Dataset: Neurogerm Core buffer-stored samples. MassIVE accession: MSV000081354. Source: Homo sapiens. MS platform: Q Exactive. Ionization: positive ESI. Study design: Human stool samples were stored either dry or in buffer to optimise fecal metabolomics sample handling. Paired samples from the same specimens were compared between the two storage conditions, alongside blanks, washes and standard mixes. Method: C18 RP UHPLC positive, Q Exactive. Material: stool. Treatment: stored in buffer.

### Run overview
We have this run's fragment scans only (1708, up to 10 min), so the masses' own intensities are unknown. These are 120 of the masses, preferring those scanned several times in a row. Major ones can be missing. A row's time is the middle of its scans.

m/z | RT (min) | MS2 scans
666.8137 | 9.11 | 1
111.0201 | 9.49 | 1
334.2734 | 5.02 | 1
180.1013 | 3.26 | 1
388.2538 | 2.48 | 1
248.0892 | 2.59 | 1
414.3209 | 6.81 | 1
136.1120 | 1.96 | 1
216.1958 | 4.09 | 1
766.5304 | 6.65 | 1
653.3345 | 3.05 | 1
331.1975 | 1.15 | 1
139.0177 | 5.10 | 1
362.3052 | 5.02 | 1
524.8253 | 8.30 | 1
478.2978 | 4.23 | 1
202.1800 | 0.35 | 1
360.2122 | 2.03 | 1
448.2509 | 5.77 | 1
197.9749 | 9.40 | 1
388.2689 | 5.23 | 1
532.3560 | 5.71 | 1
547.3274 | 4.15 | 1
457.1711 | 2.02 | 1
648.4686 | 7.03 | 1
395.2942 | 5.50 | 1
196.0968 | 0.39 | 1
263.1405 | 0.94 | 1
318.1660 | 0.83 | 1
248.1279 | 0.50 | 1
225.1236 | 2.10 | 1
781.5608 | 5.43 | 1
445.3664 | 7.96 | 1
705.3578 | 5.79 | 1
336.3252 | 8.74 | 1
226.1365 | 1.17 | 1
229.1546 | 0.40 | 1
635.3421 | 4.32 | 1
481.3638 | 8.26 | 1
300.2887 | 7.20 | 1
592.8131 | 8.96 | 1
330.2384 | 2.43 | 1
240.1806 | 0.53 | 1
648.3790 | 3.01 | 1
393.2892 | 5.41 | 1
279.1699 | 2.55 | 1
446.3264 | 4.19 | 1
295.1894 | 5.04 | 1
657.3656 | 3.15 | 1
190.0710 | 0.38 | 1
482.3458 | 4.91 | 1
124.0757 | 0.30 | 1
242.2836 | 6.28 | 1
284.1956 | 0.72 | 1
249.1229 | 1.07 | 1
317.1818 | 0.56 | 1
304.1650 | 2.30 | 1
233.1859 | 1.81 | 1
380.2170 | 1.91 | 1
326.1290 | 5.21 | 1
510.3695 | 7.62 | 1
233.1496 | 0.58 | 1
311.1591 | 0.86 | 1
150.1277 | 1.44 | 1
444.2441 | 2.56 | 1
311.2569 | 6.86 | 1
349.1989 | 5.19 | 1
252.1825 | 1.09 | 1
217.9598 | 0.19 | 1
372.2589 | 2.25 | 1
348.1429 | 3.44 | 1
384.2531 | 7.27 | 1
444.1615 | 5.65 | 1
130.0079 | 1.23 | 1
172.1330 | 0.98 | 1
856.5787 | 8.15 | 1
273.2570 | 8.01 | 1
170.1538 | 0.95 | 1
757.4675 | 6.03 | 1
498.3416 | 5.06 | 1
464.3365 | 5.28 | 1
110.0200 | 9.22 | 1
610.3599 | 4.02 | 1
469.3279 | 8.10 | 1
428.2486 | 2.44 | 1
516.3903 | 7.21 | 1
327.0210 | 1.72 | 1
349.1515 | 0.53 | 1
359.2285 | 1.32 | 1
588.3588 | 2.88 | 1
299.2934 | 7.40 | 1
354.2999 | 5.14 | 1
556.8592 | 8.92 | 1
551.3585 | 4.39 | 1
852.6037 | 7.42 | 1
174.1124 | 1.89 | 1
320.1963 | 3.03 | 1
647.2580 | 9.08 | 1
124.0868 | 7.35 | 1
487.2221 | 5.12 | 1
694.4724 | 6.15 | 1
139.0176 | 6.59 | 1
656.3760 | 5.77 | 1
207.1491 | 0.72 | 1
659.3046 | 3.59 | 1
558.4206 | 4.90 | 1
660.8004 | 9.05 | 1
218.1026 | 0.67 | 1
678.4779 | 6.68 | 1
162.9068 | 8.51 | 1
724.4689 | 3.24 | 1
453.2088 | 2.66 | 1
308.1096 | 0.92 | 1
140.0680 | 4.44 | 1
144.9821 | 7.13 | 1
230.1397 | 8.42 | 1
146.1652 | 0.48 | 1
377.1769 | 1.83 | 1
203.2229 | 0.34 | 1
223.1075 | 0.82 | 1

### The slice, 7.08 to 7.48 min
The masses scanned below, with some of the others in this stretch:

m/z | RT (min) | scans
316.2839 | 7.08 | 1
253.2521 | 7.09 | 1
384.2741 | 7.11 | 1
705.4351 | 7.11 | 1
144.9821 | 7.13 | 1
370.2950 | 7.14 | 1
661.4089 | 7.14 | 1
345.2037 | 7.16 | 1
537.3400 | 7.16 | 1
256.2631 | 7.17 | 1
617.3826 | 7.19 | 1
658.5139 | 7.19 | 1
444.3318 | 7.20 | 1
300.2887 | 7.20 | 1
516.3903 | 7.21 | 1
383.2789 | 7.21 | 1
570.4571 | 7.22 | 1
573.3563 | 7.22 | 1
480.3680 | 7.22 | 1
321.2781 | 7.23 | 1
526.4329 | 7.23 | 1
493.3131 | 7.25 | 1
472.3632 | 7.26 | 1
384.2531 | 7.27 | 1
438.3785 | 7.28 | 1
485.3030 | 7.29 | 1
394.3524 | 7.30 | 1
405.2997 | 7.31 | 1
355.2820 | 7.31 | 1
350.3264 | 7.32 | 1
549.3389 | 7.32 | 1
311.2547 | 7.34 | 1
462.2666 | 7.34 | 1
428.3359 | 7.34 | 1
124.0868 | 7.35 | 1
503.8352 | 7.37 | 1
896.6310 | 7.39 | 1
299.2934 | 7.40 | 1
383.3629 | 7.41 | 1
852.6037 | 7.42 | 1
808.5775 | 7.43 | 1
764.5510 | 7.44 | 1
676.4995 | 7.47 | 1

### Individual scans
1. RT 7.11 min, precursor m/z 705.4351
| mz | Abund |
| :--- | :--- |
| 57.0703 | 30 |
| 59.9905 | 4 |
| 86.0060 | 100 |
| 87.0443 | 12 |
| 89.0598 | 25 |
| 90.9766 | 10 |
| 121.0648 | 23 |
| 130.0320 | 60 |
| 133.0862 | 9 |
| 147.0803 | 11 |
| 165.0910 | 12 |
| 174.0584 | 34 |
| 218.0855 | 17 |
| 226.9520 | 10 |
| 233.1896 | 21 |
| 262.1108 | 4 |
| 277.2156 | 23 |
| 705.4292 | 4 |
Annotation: Low-mass fragments fit 133.0862 C6H13O3+, 121.0648 C8H9O+, 89.0598 C4H9O2+, 87.0443 C4H7O2+, 57.0703 C4H9+. Possible markers: 89.0598 (polyethylene glycol unit).

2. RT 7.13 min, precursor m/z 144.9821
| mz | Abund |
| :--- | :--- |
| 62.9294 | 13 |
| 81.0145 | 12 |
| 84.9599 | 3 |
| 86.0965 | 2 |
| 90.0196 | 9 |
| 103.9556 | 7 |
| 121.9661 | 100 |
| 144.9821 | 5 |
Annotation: Likely inorganic or metal-containing ion. This scan alone may not settle the call.

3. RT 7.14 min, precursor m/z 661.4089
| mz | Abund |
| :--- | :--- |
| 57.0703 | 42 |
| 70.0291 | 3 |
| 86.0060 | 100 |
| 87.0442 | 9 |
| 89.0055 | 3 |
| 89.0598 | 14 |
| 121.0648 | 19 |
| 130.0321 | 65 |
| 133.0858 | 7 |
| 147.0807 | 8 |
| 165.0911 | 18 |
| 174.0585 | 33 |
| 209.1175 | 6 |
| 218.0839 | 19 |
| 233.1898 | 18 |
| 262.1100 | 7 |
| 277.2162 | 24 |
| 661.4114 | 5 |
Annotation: Low-mass fragments fit 121.0648 C8H9O+, 89.0598 C4H9O2+, 87.0442 C4H7O2+, 57.0703 C4H9+.

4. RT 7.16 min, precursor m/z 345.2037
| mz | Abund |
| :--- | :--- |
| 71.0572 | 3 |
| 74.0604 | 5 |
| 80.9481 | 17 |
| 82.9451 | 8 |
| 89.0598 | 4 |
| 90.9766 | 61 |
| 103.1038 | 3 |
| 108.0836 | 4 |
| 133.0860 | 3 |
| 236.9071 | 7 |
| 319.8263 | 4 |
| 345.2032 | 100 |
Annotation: Tentative composition C19H30NaO4+. Another ion of the same compound would help confirm this.

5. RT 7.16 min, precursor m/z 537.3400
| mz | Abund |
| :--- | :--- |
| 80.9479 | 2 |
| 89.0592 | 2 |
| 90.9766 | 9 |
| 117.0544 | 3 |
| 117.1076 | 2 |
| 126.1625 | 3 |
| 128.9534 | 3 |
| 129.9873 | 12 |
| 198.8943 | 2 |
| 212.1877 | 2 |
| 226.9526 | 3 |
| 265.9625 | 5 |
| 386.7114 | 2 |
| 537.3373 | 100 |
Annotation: Ion formula C28H50NaO8+; adduct and structure open. Another ion of the same compound would help confirm this.

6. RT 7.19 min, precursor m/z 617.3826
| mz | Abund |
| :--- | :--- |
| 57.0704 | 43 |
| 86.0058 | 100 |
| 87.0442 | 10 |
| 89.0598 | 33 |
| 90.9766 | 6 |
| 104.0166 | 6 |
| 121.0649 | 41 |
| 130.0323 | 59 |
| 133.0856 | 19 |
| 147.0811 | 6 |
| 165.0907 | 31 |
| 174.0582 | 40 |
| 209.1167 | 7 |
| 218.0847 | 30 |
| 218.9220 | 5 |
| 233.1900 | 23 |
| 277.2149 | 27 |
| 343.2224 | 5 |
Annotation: Tentative formulas, best first: C31H57N2O8S+, score 0.11. Low-mass fragments fit 121.0649 C8H9O+, 89.0598 C4H9O2+, 87.0442 C4H7O2+, 57.0704 C4H9+. Possible markers: 89.0598 (polyethylene glycol unit).

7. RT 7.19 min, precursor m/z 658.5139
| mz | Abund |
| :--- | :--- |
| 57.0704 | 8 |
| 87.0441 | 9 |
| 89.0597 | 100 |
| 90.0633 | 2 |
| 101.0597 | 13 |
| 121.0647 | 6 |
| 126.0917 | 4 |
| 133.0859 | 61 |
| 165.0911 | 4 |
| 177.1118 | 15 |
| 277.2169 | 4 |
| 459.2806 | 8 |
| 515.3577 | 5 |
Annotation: Fragment formulas: 177.1118 C8H17O4+, 133.0859 C6H13O3+, 89.0597 C4H9O2+. Ion C33H72NO11+, likely [M+NH4]+ of C33H68O11; structure open. Likely class: Organooxygen compounds.
Candidates for C33H68O11 [M+NH4]+, with the chance of each: C13-Alcohol-10-ethoxylate, CCCCCCCCCCCCCOCCOCCOCCOCCOCCOCCOCCOCCOCCOCCO: 0.23 | CCCCCCCCCCCC(C)OCCOCCOCCOCCOCCOCCOCCOCCOCCOCCO: 0.20 | CC(C)CCCCCCCCCCOCCOCCOCCOCCOCCOCCOCCOCCOCCOCCO: 0.05 | something else: 0.52

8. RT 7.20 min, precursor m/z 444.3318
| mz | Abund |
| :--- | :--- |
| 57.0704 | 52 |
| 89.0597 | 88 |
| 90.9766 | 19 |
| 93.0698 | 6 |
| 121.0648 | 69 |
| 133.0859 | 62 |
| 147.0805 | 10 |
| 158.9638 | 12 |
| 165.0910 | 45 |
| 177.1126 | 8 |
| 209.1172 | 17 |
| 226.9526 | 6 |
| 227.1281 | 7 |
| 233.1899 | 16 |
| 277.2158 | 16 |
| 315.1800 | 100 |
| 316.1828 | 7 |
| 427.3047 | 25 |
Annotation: Fragments: 315.1800 C16H27O6+, 121.0648 C8H9O+. [M+NH4]+ of C24H42O6, probably CC(C)(C)CC(C)(C)c1ccc(OCCOCCOCCOCCOCCO)cc1.
Candidates for C24H42O6 [M+NH4]+, with the chance of each: CC(C)(C)CC(C)(C)c1ccc(OCCOCCOCCOCCOCCO)cc1: 0.77 | something else: 0.23

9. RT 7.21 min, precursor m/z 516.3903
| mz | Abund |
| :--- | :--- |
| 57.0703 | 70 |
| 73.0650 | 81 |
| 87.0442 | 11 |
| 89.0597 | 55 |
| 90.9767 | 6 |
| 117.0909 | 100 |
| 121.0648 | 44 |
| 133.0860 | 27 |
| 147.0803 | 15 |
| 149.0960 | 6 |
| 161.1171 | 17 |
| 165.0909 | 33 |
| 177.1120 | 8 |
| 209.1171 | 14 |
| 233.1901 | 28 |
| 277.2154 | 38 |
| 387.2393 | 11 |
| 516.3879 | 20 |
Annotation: Tentative composition C28H54NO7+. This scan alone may not settle the call.
Candidates for C28H50O7 [M+NH4]+, with the chance of each: CCCCCCCCCCc1ccc(OCCOCCOCCOCCOCCOCCO)cc1: 0.16 | something else: 0.84

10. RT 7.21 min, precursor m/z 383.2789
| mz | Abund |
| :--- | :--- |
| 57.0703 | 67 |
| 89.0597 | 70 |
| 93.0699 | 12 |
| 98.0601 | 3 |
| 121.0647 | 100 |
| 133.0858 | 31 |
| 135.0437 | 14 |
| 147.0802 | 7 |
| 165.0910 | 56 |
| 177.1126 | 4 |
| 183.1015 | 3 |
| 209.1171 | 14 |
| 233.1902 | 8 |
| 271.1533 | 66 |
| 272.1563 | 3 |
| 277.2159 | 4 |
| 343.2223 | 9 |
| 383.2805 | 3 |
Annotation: Assigned ions: 121.0647 C8H9O+, 57.0703 C4H9+. [M+H]+ of C22H38O5, probably Triton X-45(n=4), CC(C)(C)CC(C)(C)c1ccc(OCCOCCOCCOCCO)cc1.
Candidates for C22H38O5 [M+H]+, with the chance of each: Triton X-45(n=4), CC(C)(C)CC(C)(C)c1ccc(OCCOCCOCCOCCO)cc1: 0.77 | something else: 0.23

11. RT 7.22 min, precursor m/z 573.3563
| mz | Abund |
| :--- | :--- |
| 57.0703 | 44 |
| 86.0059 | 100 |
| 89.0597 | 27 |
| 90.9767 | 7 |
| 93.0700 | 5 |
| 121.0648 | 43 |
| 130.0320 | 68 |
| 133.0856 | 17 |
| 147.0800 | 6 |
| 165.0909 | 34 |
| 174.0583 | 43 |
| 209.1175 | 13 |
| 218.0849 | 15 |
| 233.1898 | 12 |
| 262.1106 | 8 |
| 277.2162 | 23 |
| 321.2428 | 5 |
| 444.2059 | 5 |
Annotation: Assigned ions: 130.0320 C5H8NOS+, 86.0059 C3H4NS+. Ion C29H53N2O7S+, likely [M+NH4]+ of C29H49NO7S; structure open.

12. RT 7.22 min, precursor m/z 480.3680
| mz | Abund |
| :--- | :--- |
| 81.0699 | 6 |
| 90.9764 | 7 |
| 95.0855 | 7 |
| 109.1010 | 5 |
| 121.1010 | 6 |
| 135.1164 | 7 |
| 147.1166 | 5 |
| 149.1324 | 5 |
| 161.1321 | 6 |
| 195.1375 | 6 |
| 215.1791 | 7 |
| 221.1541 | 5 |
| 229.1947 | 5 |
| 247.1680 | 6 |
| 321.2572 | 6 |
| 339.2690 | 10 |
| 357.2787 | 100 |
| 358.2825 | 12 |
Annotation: Peaks explained: 215.1791 C16H23+, 135.1164 C10H15+. Tentative composition C28H50NO5+. Much of the strong signal is not assigned to this ion.

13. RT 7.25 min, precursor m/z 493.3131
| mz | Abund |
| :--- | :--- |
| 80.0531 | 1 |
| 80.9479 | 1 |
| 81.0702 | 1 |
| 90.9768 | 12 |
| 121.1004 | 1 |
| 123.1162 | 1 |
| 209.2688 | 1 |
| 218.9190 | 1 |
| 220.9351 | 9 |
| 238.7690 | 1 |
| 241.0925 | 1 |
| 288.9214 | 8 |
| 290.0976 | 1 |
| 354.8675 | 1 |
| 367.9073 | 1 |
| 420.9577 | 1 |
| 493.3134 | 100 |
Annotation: Ion formula C26H46NaO7+; adduct and structure open. Another ion of the same compound would help confirm this.

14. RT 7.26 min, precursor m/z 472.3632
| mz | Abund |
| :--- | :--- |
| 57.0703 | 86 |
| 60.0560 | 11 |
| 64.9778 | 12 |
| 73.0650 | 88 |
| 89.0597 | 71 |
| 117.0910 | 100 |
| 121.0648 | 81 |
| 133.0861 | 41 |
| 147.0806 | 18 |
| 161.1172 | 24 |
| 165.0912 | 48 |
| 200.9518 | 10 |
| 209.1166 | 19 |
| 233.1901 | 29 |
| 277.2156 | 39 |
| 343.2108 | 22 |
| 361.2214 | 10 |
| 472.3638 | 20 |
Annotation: Ion C26H50NO6+, likely [M+NH4]+ of C26H46O6; structure open. This scan alone may not settle the call.
Candidates for C26H46O6 [M+NH4]+, with the chance of each: CCOCCOCCOCCOCCOCCOc1ccc(C(C)(C)CC(C)(C)C)cc1: 0.40 | something else: 0.60

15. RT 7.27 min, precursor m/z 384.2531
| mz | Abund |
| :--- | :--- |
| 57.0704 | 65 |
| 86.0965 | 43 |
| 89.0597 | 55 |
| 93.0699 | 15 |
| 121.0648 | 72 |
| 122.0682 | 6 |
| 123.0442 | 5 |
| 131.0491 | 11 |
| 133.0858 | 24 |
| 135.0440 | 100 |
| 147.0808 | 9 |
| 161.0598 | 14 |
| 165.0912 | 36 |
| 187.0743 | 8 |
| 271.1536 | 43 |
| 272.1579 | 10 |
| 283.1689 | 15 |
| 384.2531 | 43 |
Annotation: Peaks explained: 135.0440 C8H7O2+, 121.0648 C8H9O+, 86.0965 C5H12N+, 57.0704 C4H9+. [M+H]+ of C24H33NO3; probably guineensine, CC(C)CNC(=O)C=CC=CCCCCCCC=Cc1ccc2c(c1)OCO2 or a near isomer.

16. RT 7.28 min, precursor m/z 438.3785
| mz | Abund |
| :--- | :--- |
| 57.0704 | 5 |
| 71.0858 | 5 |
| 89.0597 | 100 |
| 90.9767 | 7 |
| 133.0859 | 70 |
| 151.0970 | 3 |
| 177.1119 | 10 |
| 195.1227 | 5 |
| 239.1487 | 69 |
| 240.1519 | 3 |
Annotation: Assigned product ions: 239.1487 C10H23O6+, 195.1227 C8H19O5+. Ion C23H52NO6+, likely [M+NH4]+ of C23H48O6; structure open. Likely class: Organooxygen compounds.
Candidates for C23H48O6 [M+NH4]+, with the chance of each: 2-[2-[2-[2-(2-tridecoxyethoxy)ethoxy]ethoxy]ethoxy]ethanol, CCCCCCCCCCCCCOCCOCCOCCOCCOCCO: 0.20 | CCCCCCCCCCCC(C)OCCOCCOCCOCCOCCO (in silico): 0.11 | something else: 0.69

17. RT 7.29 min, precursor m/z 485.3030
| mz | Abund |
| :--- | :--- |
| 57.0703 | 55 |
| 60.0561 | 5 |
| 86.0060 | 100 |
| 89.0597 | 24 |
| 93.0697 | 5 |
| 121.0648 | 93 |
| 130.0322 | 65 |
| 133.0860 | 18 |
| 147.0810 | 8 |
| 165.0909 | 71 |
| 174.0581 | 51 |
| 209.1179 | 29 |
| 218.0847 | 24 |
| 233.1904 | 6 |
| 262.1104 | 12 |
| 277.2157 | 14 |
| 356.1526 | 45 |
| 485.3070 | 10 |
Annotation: Ion C25H45N2O5S+, likely [M+NH4]+ of C25H41NO5S; structure open. This scan alone may not settle the call.

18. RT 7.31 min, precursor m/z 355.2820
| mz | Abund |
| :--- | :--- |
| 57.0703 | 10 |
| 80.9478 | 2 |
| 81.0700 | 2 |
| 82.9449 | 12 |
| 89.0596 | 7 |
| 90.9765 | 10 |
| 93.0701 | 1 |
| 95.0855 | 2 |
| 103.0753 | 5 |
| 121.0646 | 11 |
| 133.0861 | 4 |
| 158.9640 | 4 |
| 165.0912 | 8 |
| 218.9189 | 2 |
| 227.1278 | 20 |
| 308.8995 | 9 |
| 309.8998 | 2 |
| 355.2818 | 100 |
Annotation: Low-mass fragments fit 133.0861 C6H13O3+, 103.0753 C5H11O2+, 95.0855 C7H11+, 89.0596 C4H9O2+, 57.0703 C4H9+. Possible markers: 133.0861 (polyethylene glycol unit), 89.0596 (polyethylene glycol unit).

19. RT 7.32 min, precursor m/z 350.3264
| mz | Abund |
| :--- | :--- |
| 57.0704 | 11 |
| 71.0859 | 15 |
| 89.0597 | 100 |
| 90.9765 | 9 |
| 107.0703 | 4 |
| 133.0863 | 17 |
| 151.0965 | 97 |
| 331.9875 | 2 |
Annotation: Peaks explained: 151.0965 C6H15O4+, 71.0859 C5H11+, 57.0704 C4H9+. [M+NH4]+ of C19H40O4; a weak lead is 2-[2-(2-tridecoxyethoxy)ethoxy]ethanol, CCCCCCCCCCCCCOCCOCCOCCO or something close to it. Likely class: Organooxygen compounds.

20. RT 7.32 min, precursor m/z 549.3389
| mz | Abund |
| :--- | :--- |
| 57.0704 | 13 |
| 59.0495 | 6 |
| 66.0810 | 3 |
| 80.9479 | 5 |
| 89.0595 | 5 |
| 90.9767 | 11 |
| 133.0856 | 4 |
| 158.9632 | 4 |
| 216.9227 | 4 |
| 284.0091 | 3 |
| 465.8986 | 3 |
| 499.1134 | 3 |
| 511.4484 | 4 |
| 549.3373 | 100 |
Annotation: Low-mass fragments fit 89.0595 C4H9O2+, 59.0495 C3H7O+, 57.0704 C4H9+. Possible markers: 89.0595 (polyethylene glycol unit).

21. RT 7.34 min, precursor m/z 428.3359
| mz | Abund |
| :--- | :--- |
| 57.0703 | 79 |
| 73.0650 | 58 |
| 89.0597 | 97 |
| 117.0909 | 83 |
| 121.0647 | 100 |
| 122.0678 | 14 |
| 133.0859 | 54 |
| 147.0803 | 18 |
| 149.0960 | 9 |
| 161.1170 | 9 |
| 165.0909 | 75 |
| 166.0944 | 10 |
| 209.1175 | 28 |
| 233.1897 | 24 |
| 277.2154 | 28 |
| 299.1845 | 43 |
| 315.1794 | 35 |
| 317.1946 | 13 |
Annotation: Assigned ions: 121.0647 C8H9O+, 117.0909 C6H13O2+, 57.0703 C4H9+. [M+NH4]+ of C24H42O5, probably CCOCCOCCOCCOCCOc1ccc(C(C)(C)CC(C)(C)C)cc1.
Candidates for C24H42O5 [M+NH4]+, with the chance of each: CCOCCOCCOCCOCCOc1ccc(C(C)(C)CC(C)(C)C)cc1: 0.74 | something else: 0.26

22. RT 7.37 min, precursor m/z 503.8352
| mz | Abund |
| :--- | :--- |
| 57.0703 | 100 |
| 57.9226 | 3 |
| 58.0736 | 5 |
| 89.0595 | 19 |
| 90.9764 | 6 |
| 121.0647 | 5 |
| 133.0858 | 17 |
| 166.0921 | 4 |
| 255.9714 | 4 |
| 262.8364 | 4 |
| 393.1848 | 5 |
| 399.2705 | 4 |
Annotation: Low-mass fragments fit 121.0647 C8H9O+, 89.0595 C4H9O2+, 57.0703 C4H9+. Possible markers: 89.0595 (polyethylene glycol unit).

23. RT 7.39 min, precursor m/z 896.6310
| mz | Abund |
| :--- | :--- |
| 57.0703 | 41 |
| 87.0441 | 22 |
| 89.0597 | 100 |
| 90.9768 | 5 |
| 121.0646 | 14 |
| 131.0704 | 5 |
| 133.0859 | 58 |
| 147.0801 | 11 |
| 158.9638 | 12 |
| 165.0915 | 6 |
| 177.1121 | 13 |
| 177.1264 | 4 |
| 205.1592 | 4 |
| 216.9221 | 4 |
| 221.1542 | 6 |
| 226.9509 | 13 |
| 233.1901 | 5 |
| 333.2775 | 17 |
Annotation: Low-mass fragments fit 165.0915 C10H13O2+, 133.0859 C6H13O3+, 89.0597 C4H9O2+, 87.0441 C4H7O2+, 57.0703 C4H9+. Possible markers: 133.0859 (polyethylene glycol unit), 89.0597 (polyethylene glycol unit).

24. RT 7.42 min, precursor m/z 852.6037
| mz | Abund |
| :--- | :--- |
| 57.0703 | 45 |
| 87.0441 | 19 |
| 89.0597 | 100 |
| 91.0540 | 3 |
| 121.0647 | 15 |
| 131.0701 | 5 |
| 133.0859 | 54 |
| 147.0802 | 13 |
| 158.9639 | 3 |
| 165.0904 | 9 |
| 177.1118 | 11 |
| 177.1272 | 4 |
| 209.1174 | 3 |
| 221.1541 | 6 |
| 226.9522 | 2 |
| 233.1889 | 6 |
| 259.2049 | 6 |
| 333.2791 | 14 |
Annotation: Low-mass fragments fit 133.0859 C6H13O3+, 89.0597 C4H9O2+, 87.0441 C4H7O2+, 57.0703 C4H9+. Possible markers: 133.0859 (polyethylene glycol unit), 89.0597 (polyethylene glycol unit).

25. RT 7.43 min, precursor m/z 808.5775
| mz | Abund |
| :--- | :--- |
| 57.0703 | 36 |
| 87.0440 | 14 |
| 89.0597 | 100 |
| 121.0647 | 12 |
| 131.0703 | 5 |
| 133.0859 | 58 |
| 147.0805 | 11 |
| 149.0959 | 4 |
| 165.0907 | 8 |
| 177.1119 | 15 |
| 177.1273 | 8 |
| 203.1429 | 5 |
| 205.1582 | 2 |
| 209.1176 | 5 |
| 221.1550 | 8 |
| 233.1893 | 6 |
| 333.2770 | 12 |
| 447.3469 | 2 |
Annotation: Peaks explained: 333.2770 C22H37O2+, 177.1119 C8H17O4+, 133.0859 C6H13O3+, 89.0597 C4H9O2+, 87.0440 C4H7O2+, 57.0703 C4H9+. Ion C42H82NO13+, likely [M+NH4]+ of C42H78O13; structure open.

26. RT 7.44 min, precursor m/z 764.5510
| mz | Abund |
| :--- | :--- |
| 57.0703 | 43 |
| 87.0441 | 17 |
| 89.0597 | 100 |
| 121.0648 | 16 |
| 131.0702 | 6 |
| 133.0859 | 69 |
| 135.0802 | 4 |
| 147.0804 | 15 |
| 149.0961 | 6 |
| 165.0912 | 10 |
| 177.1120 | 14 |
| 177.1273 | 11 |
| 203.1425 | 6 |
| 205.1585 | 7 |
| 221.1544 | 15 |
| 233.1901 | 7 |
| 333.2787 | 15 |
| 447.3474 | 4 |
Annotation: Assigned product ions: 133.0859 C6H13O3+, 89.0597 C4H9O2+. Ion C40H78NO12+, likely [M+NH4]+ of C40H74O12; structure open.

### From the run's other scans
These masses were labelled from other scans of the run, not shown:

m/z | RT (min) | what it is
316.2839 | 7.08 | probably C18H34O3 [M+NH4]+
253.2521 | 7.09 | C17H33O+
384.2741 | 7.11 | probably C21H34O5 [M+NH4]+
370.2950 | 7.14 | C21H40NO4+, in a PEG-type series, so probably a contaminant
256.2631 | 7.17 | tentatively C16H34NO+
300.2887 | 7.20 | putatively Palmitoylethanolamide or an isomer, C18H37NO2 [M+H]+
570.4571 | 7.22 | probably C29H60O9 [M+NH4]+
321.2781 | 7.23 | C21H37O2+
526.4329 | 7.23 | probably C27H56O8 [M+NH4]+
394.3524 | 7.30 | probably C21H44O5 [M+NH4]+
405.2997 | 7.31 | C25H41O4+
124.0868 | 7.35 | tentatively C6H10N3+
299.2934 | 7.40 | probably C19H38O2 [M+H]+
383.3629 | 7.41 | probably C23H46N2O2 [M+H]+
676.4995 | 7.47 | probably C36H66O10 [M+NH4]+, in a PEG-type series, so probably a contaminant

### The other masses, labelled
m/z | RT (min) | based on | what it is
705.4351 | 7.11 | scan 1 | unlabelled
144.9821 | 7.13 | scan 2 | probably an inorganic or metal-containing ion
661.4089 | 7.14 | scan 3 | unlabelled
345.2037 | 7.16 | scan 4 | tentatively C19H30NaO4+
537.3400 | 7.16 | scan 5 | probably C28H50NaO8+, in a PEG-type series, so probably a contaminant
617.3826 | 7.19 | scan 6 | unlabelled
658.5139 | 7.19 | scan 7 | probably C33H68O11 [M+NH4]+
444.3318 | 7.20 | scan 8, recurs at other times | likely CC(C)(C)CC(C)(C)c1ccc(OCCOCCOCCOCCOCCO)cc1, C24H42O6 [M+NH4]+, usually a lab contaminant (perhaps background, or a peak's tail)
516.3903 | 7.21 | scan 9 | tentatively C28H54NO7+, in a PEG-type series, so probably a contaminant
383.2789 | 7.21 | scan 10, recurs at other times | likely Triton X-45(n=4), C22H38O5 [M+H]+, usually a lab contaminant (perhaps background, or a peak's tail)
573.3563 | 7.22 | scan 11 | probably C29H49NO7S [M+NH4]+
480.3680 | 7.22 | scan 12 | tentatively C28H50NO5+ (the spectrum may be mixed)
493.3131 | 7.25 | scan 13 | probably C26H46NaO7+, in a PEG-type series, so probably a contaminant
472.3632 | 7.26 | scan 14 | probably C26H46O6 [M+NH4]+, in a PEG-type series, so probably a contaminant
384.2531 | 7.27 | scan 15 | likely guineensine or an isomer, C24H33NO3 [M+H]+
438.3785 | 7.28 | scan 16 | probably C23H48O6 [M+NH4]+
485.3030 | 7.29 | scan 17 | probably C25H41NO5S [M+NH4]+
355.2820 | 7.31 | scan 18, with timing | probably [M+Na]+ of the molecule that gives 350.3264 (tentatively 2-[2-(2-tridecoxyethoxy)ethoxy]ethanol or an isomer), usually a lab contaminant
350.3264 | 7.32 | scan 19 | tentatively 2-[2-(2-tridecoxyethoxy)ethoxy]ethanol or an isomer, C19H40O4 [M+NH4]+, usually a lab contaminant
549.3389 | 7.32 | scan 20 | unlabelled
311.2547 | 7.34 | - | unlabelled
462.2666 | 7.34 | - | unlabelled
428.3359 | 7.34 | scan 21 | likely CCOCCOCCOCCOCCOc1ccc(C(C)(C)CC(C)(C)C)cc1, C24H42O5 [M+NH4]+, usually a lab contaminant
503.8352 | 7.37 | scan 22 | unlabelled
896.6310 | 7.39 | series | probably an ethoxylated polymer, in a series with steps of C2H4O
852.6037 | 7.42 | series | probably an ethoxylated polymer, in a series with steps of C2H4O
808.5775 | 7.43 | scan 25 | probably C42H78O13 [M+NH4]+, in a PEG-type series, so probably a contaminant
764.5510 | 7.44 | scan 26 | probably C40H74O12 [M+NH4]+, in a PEG-type series, so probably a contaminant

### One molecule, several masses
- At 7.32 min, 2 masses probably come from one molecule, tentatively 2-[2-(2-tridecoxyethoxy)ethoxy]ethanol or an isomer (C19H40O4), usually a lab contaminant: 350.3264 [M+NH4]+ and 355.2820 [M+Na]+.